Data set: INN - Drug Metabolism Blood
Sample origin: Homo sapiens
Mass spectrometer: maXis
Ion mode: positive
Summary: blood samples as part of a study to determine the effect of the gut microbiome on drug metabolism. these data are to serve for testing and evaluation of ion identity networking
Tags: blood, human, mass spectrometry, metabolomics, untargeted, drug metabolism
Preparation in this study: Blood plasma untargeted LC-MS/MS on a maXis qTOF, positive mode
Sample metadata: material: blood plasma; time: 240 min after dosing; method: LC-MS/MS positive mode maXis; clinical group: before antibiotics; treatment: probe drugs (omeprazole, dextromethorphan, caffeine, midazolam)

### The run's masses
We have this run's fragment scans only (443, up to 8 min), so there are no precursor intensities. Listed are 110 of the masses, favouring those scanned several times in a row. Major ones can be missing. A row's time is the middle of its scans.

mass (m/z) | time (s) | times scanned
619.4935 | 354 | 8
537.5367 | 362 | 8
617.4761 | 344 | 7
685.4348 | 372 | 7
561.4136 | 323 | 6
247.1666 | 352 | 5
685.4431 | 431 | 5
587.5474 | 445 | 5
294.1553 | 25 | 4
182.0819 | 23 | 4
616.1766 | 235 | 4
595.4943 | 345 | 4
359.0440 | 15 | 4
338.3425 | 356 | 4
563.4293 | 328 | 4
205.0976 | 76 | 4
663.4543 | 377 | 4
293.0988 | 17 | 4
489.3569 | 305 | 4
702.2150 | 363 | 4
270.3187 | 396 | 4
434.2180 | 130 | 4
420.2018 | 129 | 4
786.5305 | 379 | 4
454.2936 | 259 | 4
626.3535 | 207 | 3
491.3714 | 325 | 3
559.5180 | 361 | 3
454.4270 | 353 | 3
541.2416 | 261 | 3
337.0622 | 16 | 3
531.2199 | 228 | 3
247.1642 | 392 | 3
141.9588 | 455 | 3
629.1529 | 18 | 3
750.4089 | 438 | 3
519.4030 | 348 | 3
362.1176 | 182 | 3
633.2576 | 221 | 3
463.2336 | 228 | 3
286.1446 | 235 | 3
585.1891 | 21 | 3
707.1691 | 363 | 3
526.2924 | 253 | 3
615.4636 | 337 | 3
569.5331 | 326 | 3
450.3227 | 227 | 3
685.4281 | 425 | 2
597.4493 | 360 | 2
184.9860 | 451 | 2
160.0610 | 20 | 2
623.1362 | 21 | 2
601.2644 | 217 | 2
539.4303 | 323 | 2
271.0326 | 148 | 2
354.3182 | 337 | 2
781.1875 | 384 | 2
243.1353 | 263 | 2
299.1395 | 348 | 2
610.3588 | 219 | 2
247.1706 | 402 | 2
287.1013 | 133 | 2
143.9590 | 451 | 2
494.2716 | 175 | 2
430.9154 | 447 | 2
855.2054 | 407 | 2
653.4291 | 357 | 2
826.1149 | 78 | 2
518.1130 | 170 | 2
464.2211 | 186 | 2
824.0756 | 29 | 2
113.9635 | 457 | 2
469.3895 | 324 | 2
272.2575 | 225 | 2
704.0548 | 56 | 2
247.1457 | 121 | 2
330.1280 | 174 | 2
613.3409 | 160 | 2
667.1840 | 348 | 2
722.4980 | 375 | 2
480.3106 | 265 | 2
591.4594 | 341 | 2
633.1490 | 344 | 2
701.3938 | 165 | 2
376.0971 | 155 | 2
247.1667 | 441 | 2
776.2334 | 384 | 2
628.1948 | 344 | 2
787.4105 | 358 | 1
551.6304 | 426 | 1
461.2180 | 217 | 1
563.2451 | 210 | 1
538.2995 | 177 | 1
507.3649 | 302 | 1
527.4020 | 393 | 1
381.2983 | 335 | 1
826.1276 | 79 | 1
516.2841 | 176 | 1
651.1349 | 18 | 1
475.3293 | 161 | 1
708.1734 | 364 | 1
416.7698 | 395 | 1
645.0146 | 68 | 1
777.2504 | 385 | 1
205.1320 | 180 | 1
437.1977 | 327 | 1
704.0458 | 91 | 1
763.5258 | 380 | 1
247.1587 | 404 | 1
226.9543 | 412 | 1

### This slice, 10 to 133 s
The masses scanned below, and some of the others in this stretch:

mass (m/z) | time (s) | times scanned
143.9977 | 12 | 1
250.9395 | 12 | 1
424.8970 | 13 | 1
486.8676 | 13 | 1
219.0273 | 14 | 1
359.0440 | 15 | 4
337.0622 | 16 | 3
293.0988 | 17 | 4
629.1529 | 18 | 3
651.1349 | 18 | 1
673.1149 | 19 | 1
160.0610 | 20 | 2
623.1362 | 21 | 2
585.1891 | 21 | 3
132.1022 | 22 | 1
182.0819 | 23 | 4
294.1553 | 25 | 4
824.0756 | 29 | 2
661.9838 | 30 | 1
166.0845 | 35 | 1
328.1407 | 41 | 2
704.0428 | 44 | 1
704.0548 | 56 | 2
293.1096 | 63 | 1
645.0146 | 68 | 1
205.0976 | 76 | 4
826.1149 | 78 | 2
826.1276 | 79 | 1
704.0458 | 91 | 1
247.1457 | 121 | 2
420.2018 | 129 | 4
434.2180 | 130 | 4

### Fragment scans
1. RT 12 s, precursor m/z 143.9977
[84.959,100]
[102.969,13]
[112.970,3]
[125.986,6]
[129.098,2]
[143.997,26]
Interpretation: Likely calcium adduct ion: CaC3H6NO3+.

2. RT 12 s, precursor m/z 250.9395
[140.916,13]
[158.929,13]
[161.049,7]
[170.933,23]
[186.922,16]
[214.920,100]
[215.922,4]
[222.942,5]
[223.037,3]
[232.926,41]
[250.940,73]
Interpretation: Reads as inorganic or metal-containing ion.

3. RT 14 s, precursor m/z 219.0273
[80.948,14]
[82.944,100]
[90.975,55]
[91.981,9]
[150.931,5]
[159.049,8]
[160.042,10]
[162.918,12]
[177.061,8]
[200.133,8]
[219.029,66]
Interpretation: Reads as inorganic or metal-containing ion. A better scan would help confirm this.

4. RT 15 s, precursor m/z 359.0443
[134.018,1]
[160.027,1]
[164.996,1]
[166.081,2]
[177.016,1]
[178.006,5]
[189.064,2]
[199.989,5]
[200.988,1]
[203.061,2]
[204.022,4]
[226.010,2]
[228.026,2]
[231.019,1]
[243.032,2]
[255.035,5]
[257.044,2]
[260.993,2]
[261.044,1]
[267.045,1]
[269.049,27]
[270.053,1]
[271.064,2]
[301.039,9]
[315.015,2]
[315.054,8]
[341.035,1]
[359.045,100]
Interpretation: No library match. Tentative formulas, best first: C15H11N4O5S+, score 0.41. Mass differences fit CO2 to 315.054.

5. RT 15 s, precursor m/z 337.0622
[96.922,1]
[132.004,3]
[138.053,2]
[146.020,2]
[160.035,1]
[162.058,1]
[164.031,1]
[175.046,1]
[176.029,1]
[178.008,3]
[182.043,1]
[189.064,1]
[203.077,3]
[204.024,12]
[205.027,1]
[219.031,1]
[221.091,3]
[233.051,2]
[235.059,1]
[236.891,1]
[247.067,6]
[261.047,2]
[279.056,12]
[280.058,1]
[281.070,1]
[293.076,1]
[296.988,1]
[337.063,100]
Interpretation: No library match. Tentative formulas, best first: C9H13N4O10+, score 0.12.

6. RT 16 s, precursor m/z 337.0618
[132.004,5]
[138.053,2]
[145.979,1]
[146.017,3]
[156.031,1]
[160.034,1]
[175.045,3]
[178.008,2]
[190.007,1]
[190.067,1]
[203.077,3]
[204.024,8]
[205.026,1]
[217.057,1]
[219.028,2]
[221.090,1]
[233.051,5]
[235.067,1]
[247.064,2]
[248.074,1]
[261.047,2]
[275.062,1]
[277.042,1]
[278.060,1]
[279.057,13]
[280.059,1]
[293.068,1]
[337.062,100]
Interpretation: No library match. Tentative formulas, best first: C13H13N4O5S+, score 0.09. Mass differences fit C2H4O2 to 277.042.

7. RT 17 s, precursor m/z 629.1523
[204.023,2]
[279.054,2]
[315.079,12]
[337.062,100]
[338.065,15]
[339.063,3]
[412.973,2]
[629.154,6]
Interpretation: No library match. Tentative formulas, best first: C30H29O15+, score 0.38.

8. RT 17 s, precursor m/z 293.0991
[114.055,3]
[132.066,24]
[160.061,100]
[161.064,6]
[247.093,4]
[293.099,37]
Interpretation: Neutral losses: CH2O2 (formic acid (or H2O + CO)) to 247.093. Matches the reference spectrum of EDTA. Formula C10H16N2O8, ion [M+H]+, structure O=C(O)CN(CCN(CC(=O)O)CC(=O)O)CC(=O)O.

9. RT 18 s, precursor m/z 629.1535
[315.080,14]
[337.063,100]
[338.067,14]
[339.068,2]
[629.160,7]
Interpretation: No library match. Tentative formulas, best first: C30H29O15+, score 0.19.

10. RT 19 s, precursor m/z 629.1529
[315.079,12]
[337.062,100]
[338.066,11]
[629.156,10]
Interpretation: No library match. Tentative formulas, best first: C30H29O15+, score 0.25.

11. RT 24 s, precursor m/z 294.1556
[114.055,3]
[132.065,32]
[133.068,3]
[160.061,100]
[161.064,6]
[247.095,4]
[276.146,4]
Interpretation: Fragments: 276.146 C12H22NO6+, 160.061 C6H10NO4+, 132.065 C5H10NO3+. Ion C12H24NO7+, likely [M+H]+ of C12H23NO7; structure open. Likely class: Carboxylic acids and derivatives.

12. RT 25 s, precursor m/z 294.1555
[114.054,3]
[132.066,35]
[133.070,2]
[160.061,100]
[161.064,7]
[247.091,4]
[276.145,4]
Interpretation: Assigned product ions: 276.145 C12H22NO6+, 160.061 C6H10NO4+, 132.066 C5H10NO3+. Ion C12H24NO7+, likely [M+H]+ of C12H23NO7; structure open.

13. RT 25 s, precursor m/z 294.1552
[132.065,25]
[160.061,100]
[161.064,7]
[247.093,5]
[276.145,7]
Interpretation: Peaks explained: 160.061 C6H10NO4+, 132.065 C5H10NO3+. Ion C12H24NO7+, likely [M+H]+ of C12H23NO7; structure open.

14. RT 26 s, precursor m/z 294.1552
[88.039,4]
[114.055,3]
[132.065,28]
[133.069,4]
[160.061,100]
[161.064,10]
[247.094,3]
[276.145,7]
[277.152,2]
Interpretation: Fragment formulas: 276.145 C12H22NO6+, 160.061 C6H10NO4+, 132.065 C5H10NO3+. Ion C12H24NO7+, likely [M+H]+ of C12H23NO7; structure open. Likely class: Carboxylic acids and derivatives.

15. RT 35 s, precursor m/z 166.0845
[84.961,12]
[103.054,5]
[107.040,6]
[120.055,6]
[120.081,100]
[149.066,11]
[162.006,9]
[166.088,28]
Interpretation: Fragments: 120.081 C8H10N+, 103.054 C8H7+. Ion C9H12NO2+, likely [M+H]+ of C9H11NO2; structure open.

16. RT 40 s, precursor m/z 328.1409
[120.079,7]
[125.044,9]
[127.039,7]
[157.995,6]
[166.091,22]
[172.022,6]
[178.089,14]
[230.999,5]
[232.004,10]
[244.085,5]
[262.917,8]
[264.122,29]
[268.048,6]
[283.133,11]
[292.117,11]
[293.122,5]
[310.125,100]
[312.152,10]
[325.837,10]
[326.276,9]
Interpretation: Fragment formulas: 292.117 C15H18NO5+, 264.122 C14H18NO4+, 125.044 C3H9O5+. Ion formula probably C15H22NO7+. Some main peaks are unassigned, so the spectrum may be mixed.

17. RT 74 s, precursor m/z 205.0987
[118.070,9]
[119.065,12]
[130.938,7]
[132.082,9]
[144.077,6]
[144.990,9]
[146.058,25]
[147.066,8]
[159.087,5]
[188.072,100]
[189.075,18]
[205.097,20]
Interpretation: [M+H]+ of C11H12N2O2, probably Tryptophan, NC(Cc1c[nH]c2ccccc12)C(=O)O. A better scan would help confirm this.
Chance of each structure for C11H12N2O2 [M+H]+: Tryptophan, NC(Cc1c[nH]c2ccccc12)C(=O)O: 0.70 | not listed: 0.30

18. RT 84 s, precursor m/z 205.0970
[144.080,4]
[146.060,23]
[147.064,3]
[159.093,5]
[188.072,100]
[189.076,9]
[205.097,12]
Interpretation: [M+H]+ of C11H12N2O2, probably Tryptophan, NC(Cc1c[nH]c2ccccc12)C(=O)O.
Chance of each structure for C11H12N2O2 [M+H]+: Tryptophan, NC(Cc1c[nH]c2ccccc12)C(=O)O: 0.84 | not listed: 0.16

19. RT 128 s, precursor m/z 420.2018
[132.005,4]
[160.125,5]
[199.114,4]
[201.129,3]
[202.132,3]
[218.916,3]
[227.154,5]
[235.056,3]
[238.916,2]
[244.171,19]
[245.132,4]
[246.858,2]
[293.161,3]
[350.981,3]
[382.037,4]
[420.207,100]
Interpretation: Assigned product ions: 293.161 C13H25O7+, 245.132 C19H17+, 244.171 C16H22NO+, 201.129 C14H17O+. Tentatively O=C(O)C1OC(Oc2ccc3c(c2)C24CCCCC2C(C3)NCC4)C(O)C(O)C1O or a related isomer (C22H29NO7, [M+H]+).

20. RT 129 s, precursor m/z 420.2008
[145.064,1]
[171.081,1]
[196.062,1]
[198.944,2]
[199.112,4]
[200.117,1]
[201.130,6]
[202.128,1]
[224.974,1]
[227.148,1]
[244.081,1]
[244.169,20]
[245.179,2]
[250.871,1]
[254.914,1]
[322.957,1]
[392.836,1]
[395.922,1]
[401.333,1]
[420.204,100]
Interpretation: Tentatively O=C(O)C1OC(Oc2ccc3c(c2)C24CCCCC2C(C3)NCC4)C(O)C(O)C1O or a related isomer (C22H29NO7, [M+H]+). A better scan would help confirm this.

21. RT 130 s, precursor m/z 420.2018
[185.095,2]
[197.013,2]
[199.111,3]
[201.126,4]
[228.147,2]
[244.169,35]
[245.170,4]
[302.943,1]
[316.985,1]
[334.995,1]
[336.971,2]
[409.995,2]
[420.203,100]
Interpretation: Fragments: 244.169 C16H22NO+, 201.126 C14H17O+, 199.111 C14H15O+, 185.095 C13H13O+. Tentatively O=C(O)C1OC(Oc2ccc3c(c2)C24CCCCC2C(C3)NCC4)C(O)C(O)C1O or a related isomer (C22H29NO7, [M+H]+).

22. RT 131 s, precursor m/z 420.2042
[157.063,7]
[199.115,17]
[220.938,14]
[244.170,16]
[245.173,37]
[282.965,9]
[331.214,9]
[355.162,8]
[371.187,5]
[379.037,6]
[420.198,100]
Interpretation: Assigned product ions: 245.173 C13H25O4+, 244.170 C16H22NO+, 157.063 C11H9O+. Tentatively O=C(O)C1OC(Oc2ccc3c(c2)C24CCCCC2C(C3)NCC4)C(O)C(O)C1O or a related isomer (C22H29NO7, [M+H]+).

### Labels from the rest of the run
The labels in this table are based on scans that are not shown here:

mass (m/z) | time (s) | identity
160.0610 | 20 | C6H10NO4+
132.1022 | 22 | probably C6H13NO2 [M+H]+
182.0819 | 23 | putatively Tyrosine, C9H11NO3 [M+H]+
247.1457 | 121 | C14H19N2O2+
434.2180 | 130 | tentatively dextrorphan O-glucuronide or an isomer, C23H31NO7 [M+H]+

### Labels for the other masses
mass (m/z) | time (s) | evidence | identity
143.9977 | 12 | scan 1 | probably a calcium adduct ion
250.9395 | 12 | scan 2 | probably an inorganic or metal-containing ion
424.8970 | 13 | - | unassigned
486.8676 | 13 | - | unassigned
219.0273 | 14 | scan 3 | probably an inorganic or metal-containing ion
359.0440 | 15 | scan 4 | unassigned
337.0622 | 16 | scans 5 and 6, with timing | probably [M+2Na-H]+ of the molecule that gives 293.0988 (putatively EDTA), usually a lab contaminant
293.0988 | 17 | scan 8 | putatively EDTA, C10H16N2O8 [M+H]+, usually a lab contaminant
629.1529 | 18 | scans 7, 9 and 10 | unassigned
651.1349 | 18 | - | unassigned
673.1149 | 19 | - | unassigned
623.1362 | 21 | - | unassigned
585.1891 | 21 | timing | probably [2M+H]+ of the molecule that gives 293.0988 (putatively EDTA), usually a lab contaminant
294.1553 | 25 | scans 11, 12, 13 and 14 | probably C12H23NO7 [M+H]+
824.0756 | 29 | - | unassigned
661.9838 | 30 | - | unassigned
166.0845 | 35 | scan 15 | probably C9H11NO2 [M+H]+
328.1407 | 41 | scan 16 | tentatively C15H22NO7+ (the spectrum may be mixed)
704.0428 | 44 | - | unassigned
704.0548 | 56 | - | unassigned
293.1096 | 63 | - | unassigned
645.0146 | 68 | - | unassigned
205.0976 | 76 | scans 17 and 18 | likely Tryptophan, C11H12N2O2 [M+H]+
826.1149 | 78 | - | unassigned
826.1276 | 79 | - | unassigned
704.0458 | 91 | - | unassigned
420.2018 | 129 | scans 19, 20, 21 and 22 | tentatively O=C(O)C1OC(Oc2ccc3c(c2)C24CCCCC2C(C3)NCC4)C(O)C(O)C1O or an isomer, C22H29NO7 [M+H]+

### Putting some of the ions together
- At 17 s, 3 masses probably come from one molecule, putatively EDTA (C10H16N2O8), usually a lab contaminant: 293.0988 [M+H]+, 337.0622 [M+2Na-H]+ and 585.1891 [2M+H]+.